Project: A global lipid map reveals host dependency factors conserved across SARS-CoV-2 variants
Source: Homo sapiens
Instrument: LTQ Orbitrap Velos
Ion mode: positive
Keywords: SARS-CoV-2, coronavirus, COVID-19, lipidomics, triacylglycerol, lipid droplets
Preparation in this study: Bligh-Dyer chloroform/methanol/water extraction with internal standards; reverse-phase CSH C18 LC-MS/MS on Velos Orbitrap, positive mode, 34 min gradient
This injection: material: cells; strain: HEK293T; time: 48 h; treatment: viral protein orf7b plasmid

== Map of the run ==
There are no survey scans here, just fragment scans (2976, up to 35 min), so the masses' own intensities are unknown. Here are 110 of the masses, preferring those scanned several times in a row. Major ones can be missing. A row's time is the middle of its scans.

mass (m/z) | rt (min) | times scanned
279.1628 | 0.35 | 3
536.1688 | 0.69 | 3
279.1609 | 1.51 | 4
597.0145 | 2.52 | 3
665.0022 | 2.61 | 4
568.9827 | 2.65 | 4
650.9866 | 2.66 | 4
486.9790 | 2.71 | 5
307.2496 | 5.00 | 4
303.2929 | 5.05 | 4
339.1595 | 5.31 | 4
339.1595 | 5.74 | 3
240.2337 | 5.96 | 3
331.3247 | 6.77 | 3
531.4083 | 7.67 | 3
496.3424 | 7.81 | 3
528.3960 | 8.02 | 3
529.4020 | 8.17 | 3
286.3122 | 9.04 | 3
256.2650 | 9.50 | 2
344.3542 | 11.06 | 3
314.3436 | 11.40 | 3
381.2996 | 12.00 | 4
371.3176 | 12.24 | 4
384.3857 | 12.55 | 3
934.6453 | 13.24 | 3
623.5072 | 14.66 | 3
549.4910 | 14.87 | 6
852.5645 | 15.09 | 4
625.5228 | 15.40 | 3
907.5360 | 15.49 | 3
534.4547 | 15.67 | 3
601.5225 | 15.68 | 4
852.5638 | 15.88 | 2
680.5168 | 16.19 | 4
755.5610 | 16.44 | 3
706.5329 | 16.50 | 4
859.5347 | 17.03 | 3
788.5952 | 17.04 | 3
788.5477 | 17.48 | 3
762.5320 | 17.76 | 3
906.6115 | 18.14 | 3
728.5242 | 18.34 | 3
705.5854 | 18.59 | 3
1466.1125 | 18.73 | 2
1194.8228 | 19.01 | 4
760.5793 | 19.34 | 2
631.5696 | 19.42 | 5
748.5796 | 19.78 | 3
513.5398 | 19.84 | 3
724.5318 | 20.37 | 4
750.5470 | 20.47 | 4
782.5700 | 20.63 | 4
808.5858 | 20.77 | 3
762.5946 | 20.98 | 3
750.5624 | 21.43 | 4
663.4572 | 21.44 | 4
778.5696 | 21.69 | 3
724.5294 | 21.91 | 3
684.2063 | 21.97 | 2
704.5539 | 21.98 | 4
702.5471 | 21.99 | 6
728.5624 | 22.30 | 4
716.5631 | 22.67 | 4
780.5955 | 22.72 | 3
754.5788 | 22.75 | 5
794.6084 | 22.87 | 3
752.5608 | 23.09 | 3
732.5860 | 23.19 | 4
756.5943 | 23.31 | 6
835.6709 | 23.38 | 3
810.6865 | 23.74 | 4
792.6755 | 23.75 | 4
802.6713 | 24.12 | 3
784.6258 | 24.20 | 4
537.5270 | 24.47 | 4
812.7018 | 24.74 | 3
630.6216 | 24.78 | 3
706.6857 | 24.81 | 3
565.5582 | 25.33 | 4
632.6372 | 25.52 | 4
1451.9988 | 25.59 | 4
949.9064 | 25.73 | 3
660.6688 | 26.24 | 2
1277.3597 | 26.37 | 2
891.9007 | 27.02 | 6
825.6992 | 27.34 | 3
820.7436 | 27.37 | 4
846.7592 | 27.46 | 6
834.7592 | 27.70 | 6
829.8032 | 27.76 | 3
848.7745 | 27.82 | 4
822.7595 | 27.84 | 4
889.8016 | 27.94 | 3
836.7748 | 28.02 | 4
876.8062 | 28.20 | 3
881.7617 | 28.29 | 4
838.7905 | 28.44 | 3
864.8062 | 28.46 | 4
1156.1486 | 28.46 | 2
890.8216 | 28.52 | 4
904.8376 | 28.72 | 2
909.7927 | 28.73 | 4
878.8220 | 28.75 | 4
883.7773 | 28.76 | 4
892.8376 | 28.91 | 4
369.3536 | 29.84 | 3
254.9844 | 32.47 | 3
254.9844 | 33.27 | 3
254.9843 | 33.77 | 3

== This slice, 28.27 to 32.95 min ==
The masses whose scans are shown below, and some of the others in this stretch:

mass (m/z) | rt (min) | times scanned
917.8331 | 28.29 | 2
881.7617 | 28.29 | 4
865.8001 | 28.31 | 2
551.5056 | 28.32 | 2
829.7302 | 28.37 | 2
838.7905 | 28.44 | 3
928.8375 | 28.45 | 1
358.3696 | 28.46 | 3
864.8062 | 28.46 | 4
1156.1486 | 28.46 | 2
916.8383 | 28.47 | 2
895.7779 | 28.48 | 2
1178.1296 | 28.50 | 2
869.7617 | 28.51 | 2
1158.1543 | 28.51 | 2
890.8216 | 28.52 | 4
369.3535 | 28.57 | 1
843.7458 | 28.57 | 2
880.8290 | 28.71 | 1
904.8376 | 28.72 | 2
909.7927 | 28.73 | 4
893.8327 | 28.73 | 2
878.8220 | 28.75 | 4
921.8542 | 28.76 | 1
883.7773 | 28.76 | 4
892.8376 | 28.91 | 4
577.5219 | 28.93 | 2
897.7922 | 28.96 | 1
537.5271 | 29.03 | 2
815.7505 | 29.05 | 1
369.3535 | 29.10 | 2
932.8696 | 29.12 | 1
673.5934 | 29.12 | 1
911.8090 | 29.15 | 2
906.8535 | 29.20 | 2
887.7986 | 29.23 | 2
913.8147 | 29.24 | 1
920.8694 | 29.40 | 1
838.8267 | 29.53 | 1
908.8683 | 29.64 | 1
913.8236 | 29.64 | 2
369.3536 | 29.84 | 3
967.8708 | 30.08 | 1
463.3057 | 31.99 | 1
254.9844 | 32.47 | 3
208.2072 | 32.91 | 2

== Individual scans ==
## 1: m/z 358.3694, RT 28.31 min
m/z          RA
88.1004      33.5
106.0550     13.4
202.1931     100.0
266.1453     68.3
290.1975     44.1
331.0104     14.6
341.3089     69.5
Best ion formula, uncertain: C22H48NO2+.

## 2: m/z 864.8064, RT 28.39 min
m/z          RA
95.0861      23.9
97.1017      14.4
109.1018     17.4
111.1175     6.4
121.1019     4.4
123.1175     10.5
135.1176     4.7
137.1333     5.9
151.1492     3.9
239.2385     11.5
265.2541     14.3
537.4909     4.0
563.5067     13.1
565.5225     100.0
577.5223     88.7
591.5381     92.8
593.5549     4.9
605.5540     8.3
[M+NH4]+ of TG 51:1, C54H102O6 (rule-based lipid annotation).
Assigned peaks: 95.0861: C7H11+; 97.1017: C7H13+; 109.1018: C8H13+; 111.1175: C8H15+; 121.1019: C9H13+; 123.1175: C9H15+; 135.1176: C10H15+; 137.1333: C10H17+; 239.2385: C16H31O+; 265.2541: C18H33O+; 563.5067: C36H67O4+; 565.5225: C36H69O4+; 577.5223: C37H69O4+; 591.5381: C38H71O4+; 593.5549: C38H73O4+; 605.5540: C39H73O4+

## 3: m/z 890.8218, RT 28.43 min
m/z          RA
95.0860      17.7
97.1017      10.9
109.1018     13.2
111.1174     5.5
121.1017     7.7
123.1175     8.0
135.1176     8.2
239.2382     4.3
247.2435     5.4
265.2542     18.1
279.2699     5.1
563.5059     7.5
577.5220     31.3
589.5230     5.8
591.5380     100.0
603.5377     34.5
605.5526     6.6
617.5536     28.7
[M+NH4]+ of TG 53:2, C56H104O6 (rule-based lipid annotation). Only the total of carbons and double bonds is known.
Assigned peaks: 95.0860: C7H11+; 97.1017: C7H13+; 109.1018: C8H13+; 111.1174: C8H15+; 121.1017: C9H13+; 123.1175: C9H15+; 135.1176: C10H15+; 239.2382: C16H31O+; 247.2435: C18H31+; 265.2542: C18H33O+; 279.2699: C19H35O+; 563.5059: C36H67O4+; 577.5220: C37H69O4+; 589.5230: C38H69O4+; 591.5380: C38H71O4+; 603.5377: C39H71O4+; 605.5526: C39H73O4+; 617.5536: C40H73O4+

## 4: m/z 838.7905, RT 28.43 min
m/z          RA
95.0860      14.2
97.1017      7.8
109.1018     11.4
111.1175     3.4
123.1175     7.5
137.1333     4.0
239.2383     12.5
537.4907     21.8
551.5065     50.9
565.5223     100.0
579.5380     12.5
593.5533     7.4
[M+NH4]+ of TG 49:0, C52H100O6 (rule-based lipid annotation).
Assigned peaks: 95.0860: C7H11+; 97.1017: C7H13+; 109.1018: C8H13+; 123.1175: C9H15+; 137.1333: C10H17+; 239.2383: C16H31O+; 537.4907: C34H65O4+; 551.5065: C35H67O4+; 565.5223: C36H69O4+; 579.5380: C37H71O4+; 593.5533: C38H73O4+

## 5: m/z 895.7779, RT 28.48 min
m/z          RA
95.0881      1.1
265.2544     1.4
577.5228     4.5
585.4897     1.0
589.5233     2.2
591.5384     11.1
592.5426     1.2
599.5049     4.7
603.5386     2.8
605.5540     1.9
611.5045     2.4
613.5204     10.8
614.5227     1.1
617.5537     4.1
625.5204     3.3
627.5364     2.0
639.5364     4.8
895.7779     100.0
Elutes with scan 3, and the two masses fit one molecule, C56H104O6, as [M+NH4]+ there and [M+Na]+ here. That would make the ion C56H104NaO6+.
Assigned peaks: 265.2544: C18H33O+; 577.5228: C37H69O4+; 589.5233: C38H69O4+; 591.5384: C38H71O4+; 603.5386: C39H71O4+; 605.5540: C39H73O4+; 611.5045: C38H68NaO4+; 613.5204: C38H70NaO4+; 617.5537: C40H73O4+; 625.5204: C39H70NaO4+; 639.5364: C40H72NaO4+; 895.7779: precursor

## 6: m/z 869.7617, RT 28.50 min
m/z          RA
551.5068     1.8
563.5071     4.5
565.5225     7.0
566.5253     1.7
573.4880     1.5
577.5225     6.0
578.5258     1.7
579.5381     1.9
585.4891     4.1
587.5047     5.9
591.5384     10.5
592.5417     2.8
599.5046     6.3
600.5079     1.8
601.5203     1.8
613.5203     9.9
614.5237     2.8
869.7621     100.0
Elutes with scan 2, and the two masses fit one molecule, C54H102O6, as [M+NH4]+ there and [M+Na]+ here. The ion is then C54H102NaO6+.
Assigned peaks: 551.5068: C35H67O4+; 563.5071: C36H67O4+; 565.5225: C36H69O4+; 573.4880: C35H66NaO4+; 577.5225: C37H69O4+; 579.5381: C37H71O4+; 585.4891: C36H66NaO4+; 587.5047: C36H68NaO4+; 591.5384: C38H71O4+; 599.5046: C37H68NaO4+; 601.5203: C37H70NaO4+; 613.5203: C38H70NaO4+; 869.7621: precursor

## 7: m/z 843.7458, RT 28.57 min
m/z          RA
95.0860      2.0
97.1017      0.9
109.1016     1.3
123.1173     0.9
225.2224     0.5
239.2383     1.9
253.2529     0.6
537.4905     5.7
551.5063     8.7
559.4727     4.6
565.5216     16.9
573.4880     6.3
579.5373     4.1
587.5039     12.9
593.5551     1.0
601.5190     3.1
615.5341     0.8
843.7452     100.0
Ion C52H100NaO6+, likely [M+Na]+ of C52H100O6; structure open. Estimated probability 0.98. Likely class: Glycerolipids.
Assigned peaks: 95.0860: C7H11+; 97.1017: C7H13+; 109.1016: C8H13+; 123.1173: C9H15+; 239.2383: C16H31O+; 537.4905: C34H65O4+; 551.5063: C35H67O4+; 559.4727: C34H64NaO4+; 573.4880: C35H66NaO4+; 587.5039: C36H68NaO4+; 593.5551: C38H73O4+; 601.5190: C37H70NaO4+; 615.5341: C38H72NaO4+; 843.7452: precursor

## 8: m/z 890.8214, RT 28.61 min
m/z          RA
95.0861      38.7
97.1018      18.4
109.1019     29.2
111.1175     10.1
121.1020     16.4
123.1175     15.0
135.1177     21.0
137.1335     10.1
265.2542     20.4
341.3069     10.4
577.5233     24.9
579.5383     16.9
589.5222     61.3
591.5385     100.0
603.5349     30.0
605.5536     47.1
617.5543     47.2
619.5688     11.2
Level 3: TG 53:2 | C56H104O6 | [M+NH4]+. Only the total of carbons and double bonds is known.
Assigned peaks: 95.0861: C7H11+; 97.1018: C7H13+; 109.1019: C8H13+; 111.1175: C8H15+; 121.1020: C9H13+; 123.1175: C9H15+; 135.1177: C10H15+; 137.1335: C10H17+; 265.2542: C18H33O+; 341.3069: C21H41O3+; 577.5233: C37H69O4+; 579.5383: C37H71O4+; 589.5222: C38H69O4+; 591.5385: C38H71O4+; 605.5536: C39H73O4+; 617.5543: C40H73O4+; 619.5688: C40H75O4+

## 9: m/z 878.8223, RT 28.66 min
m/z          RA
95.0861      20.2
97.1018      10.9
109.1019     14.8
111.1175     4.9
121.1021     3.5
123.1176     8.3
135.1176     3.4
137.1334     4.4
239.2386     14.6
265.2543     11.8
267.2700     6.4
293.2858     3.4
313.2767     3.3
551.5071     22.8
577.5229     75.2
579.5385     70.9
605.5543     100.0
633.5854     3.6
triacylglycerol; TG 52:1; C55H104O6; [M+NH4]+. Sum composition; the individual chains are not resolved.
Assigned peaks: 95.0861: C7H11+; 97.1018: C7H13+; 109.1019: C8H13+; 111.1175: C8H15+; 123.1176: C9H15+; 137.1334: C10H17+; 239.2386: C16H31O+; 265.2543: C18H33O+; 267.2700: C18H35O+; 551.5071: C35H67O4+; 577.5229: C37H69O4+; 579.5385: C37H71O4+; 605.5543: C39H73O4+

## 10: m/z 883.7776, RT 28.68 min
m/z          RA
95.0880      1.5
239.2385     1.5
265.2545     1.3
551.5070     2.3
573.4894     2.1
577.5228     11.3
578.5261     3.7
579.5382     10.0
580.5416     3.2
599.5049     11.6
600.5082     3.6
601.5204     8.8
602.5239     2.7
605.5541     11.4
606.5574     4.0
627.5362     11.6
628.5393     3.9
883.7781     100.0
Comes out with scan 9, and the two masses fit one molecule, C55H104O6, as [M+NH4]+ there and [M+Na]+ here. The ion is then C55H104NaO6+.
Assigned peaks: 239.2385: C16H31O+; 265.2545: C18H33O+; 551.5070: C35H67O4+; 577.5228: C37H69O4+; 579.5382: C37H71O4+; 599.5049: C37H68NaO4+; 601.5204: C37H70NaO4+; 605.5541: C39H73O4+; 627.5362: C39H72NaO4+; 883.7781: precursor

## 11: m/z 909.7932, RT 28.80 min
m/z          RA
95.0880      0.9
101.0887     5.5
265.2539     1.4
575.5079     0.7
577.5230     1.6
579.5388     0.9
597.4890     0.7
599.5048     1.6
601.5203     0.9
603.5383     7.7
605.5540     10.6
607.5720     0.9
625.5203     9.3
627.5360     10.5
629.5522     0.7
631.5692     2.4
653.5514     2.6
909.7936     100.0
Ion C57H106NaO6+, likely [M+Na]+ of C57H106O6; structure open. Estimated probability 0.97.
Assigned peaks: 265.2539: C18H33O+; 575.5079: C37H67O4+; 577.5230: C37H69O4+; 579.5388: C37H71O4+; 597.4890: C37H66NaO4+; 599.5048: C37H68NaO4+; 601.5203: C37H70NaO4+; 603.5383: C39H71O4+; 605.5540: C39H73O4+; 625.5203: C39H70NaO4+; 627.5360: C39H72NaO4+; 653.5514: C41H74NaO4+; 909.7936: precursor

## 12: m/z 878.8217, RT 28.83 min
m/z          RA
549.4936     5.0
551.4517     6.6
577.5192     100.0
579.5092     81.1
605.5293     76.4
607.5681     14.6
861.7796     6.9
Lipid: TG 52:1 (C55H104O6, [M+NH4]+).
Assigned peaks: 607.5681: C39H75O4+

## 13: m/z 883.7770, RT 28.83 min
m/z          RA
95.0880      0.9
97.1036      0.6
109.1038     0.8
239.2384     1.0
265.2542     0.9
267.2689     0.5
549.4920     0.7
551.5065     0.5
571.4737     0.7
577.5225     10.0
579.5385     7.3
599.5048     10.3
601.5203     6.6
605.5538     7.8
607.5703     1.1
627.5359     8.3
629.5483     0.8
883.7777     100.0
Comes out with scan 9, and the two masses fit one molecule, C55H104O6, as [M+NH4]+ there and [M+Na]+ here. So this ion is probably C55H104NaO6+.
Assigned peaks: 239.2384: C16H31O+; 265.2542: C18H33O+; 267.2689: C18H35O+; 549.4920: C35H65O4+; 551.5065: C35H67O4+; 571.4737: C35H64NaO4+; 577.5225: C37H69O4+; 579.5385: C37H71O4+; 599.5048: C37H68NaO4+; 601.5203: C37H70NaO4+; 605.5538: C39H73O4+; 607.5703: C39H75O4+; 627.5359: C39H72NaO4+; 883.7777: precursor

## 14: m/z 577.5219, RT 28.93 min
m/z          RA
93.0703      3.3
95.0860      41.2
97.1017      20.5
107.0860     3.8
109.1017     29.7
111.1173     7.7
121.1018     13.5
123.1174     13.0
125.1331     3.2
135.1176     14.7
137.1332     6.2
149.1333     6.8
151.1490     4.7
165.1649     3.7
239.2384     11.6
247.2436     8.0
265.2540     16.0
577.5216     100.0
Ion formula C37H69O4+; adduct and structure open. Estimated probability 1.00. Likely class: Glycerolipids.
Assigned peaks: 93.0703: C7H9+; 95.0860: C7H11+; 97.1017: C7H13+; 107.0860: C8H11+; 109.1017: C8H13+; 111.1173: C8H15+; 121.1018: C9H13+; 123.1174: C9H15+; 125.1331: C9H17+; 135.1176: C10H15+; 137.1332: C10H17+; 149.1333: C11H17+; 151.1490: C11H19+; 165.1649: C12H21+; 239.2384: C16H31O+; 247.2436: C18H31+; 265.2540: C18H33O+; 577.5216: precursor

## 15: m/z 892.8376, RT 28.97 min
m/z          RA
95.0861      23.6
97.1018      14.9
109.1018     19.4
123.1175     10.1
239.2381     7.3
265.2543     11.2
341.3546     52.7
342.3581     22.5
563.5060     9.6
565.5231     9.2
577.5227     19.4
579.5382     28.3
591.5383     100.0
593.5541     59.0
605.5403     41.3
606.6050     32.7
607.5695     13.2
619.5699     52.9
Ion formula C56H110NO6+; adduct and structure open. Estimated probability 1.00. Likely class: Glycerolipids.
Assigned peaks: 95.0861: C7H11+; 97.1018: C7H13+; 109.1018: C8H13+; 123.1175: C9H15+; 239.2381: C16H31O+; 265.2543: C18H33O+; 563.5060: C36H67O4+; 565.5231: C36H69O4+; 577.5227: C37H69O4+; 579.5382: C37H71O4+; 591.5383: C38H71O4+; 593.5541: C38H73O4+; 605.5403: C38H71NO4+•; 607.5695: C39H75O4+; 619.5699: C40H75O4+

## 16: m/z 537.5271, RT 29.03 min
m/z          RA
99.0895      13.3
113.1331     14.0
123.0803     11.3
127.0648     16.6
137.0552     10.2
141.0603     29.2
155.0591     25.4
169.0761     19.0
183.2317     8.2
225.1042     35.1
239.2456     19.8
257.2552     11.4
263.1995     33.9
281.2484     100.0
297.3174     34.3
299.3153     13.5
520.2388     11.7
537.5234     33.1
Best ion formula, uncertain: C35H69O3+.

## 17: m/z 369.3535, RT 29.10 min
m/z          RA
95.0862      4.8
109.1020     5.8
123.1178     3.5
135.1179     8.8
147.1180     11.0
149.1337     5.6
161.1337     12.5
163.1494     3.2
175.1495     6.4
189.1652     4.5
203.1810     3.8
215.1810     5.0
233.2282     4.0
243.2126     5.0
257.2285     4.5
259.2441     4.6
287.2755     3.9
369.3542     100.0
Ion formula C27H45+; adduct and structure open. Estimated probability 1.00. Likely class: Steroids and steroid derivatives.
Assigned peaks: 95.0862: C7H11+; 109.1020: C8H13+; 123.1178: C9H15+; 135.1179: C10H15+; 147.1180: C11H15+; 149.1337: C11H17+; 161.1337: C12H17+; 163.1494: C12H19+; 175.1495: C13H19+; 189.1652: C14H21+; 203.1810: C15H23+; 215.1810: C16H23+; 233.2282: C17H29+; 243.2126: C18H27+; 257.2285: C19H29+; 259.2441: C19H31+; 287.2755: C21H35+; 369.3542: precursor

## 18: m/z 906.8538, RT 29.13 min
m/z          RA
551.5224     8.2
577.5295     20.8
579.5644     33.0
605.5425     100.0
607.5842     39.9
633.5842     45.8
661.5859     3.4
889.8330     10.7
Ion formula C57H112NO6+; adduct and structure open. Estimated probability 0.98. Likely class: Glycerolipids.
Assigned peaks: 605.5425: C38H71NO4+•; 633.5842: C41H77O4+

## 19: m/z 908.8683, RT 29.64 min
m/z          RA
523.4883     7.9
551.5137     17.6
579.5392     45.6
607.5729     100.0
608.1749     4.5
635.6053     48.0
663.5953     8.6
Lipid: TG 54:0 (C57H110O6, [M+NH4]+).
Assigned peaks: 579.5392: C37H71O4+

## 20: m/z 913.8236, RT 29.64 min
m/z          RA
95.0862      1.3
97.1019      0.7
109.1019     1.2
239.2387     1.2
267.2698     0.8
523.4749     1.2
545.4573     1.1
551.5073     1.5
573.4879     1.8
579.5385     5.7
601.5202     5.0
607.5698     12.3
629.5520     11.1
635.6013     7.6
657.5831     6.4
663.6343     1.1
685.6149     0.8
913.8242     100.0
Comes out with scan 19, and together they fit one molecule, C57H110O6, as [M+NH4]+ there and [M+Na]+ here. So this ion is probably C57H110NaO6+.
Assigned peaks: 95.0862: C7H11+; 97.1019: C7H13+; 109.1019: C8H13+; 239.2387: C16H31O+; 267.2698: C18H35O+; 523.4749: C33H63O4+; 545.4573: C33H62NaO4+; 551.5073: C35H67O4+; 573.4879: C35H66NaO4+; 579.5385: C37H71O4+; 601.5202: C37H70NaO4+; 607.5698: C39H75O4+; 629.5520: C39H74NaO4+; 635.6013: C41H79O4+; 657.5831: C41H78NaO4+; 663.6343: C43H83O4+; 685.6149: C43H82NaO4+; 913.8242: precursor

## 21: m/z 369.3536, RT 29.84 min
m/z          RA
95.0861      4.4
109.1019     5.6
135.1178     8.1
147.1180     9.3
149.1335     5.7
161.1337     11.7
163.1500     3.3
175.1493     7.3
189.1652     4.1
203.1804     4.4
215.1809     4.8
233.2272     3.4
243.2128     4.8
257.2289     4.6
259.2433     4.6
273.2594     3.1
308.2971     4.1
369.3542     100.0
Ion formula C27H45+; adduct and structure open. Estimated probability 1.00. Likely class: Steroids and steroid derivatives.
Assigned peaks: 95.0861: C7H11+; 109.1019: C8H13+; 135.1178: C10H15+; 147.1180: C11H15+; 149.1335: C11H17+; 161.1337: C12H17+; 163.1500: C12H19+; 175.1493: C13H19+; 189.1652: C14H21+; 203.1804: C15H23+; 215.1809: C16H23+; 233.2272: C17H29+; 243.2128: C18H27+; 259.2433: C19H31+; 273.2594: C20H33+; 369.3542: precursor

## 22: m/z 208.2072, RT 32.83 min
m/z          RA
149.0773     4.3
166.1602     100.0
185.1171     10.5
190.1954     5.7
Ion formula C14H26N+; adduct and structure open. Estimated probability 0.99.
Assigned peaks: 166.1602: C11H20N+

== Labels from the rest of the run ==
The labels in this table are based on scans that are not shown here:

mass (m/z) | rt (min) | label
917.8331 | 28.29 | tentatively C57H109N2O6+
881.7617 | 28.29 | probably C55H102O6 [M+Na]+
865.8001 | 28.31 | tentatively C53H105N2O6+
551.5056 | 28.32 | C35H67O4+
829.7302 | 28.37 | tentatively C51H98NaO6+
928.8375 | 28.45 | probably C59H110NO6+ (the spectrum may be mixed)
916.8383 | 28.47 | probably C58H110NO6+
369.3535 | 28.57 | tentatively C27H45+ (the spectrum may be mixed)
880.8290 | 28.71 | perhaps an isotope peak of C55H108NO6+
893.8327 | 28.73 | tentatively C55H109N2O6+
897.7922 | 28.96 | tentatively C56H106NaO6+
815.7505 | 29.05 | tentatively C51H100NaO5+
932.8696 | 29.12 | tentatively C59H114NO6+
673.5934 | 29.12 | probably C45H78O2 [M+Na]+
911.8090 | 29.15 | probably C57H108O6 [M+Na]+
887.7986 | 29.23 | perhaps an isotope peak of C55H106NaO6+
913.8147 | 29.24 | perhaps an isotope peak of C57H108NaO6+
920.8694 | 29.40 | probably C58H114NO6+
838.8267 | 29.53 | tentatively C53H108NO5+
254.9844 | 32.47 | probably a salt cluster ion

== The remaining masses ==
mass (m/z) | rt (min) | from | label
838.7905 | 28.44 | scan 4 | TG 49:0, C52H100O6 [M+NH4]+
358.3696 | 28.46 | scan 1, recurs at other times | tentatively C22H48NO2+ (perhaps background, or a peak's tail)
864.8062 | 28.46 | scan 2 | TG 51:1, C54H102O6 [M+NH4]+
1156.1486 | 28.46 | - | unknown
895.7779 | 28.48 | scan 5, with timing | probably [M+Na]+ of the molecule that gives 890.8216 (TG 53:2)
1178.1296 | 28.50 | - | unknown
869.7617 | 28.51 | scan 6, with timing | probably [M+Na]+ of the molecule that gives 864.8062 (TG 51:1)
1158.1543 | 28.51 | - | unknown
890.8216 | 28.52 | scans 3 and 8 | TG 53:2, C56H104O6 [M+NH4]+
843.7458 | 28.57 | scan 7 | probably C52H100O6 [M+Na]+
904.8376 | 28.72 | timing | probably [M+NH4]+ of the molecule that gives 909.7927 (C57H106O6)
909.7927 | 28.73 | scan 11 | probably C57H106O6 [M+Na]+
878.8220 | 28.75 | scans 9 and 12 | TG 52:1, C55H104O6 [M+NH4]+
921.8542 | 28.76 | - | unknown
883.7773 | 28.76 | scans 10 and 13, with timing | probably [M+Na]+ of the molecule that gives 878.8220 (TG 52:1)
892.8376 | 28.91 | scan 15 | C56H110NO6+
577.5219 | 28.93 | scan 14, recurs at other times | C37H69O4+ (perhaps background, or a peak's tail)
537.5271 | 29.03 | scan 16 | tentatively C35H69O3+
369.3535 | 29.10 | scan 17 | C27H45+
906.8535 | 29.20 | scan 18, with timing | probably [M+NH4]+ of the molecule that gives 911.8090 (C57H108O6)
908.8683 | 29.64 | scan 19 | TG 54:0, C57H110O6 [M+NH4]+
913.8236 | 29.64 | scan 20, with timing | probably [M+Na]+ of the molecule that gives 908.8683 (TG 54:0)
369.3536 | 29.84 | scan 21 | C27H45+
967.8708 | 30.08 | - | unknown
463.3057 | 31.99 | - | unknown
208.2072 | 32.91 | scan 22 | C14H26N+

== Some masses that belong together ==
- At 28.46 min, 2 masses probably come from one molecule, TG 51:1 (C54H102O6): 864.8062 [M+NH4]+ and 869.7617 [M+Na]+.
- At 28.52 min, 2 masses probably come from one molecule, TG 53:2 (C56H104O6): 890.8216 [M+NH4]+ and 895.7779 [M+Na]+.
- At 28.73 min, 2 masses probably come from one molecule, C57H106O6: 909.7927 [M+Na]+ and 904.8376 [M+NH4]+.
- At 28.75 min, 2 masses probably come from one molecule, TG 52:1 (C55H104O6): 878.8220 [M+NH4]+ and 883.7773 [M+Na]+.
- At 29.15 min, 2 masses probably come from one molecule, C57H108O6: 911.8090 [M+Na]+ and 906.8535 [M+NH4]+.
- At 29.64 min, 2 masses probably come from one molecule, TG 54:0 (C57H110O6): 908.8683 [M+NH4]+ and 913.8236 [M+Na]+.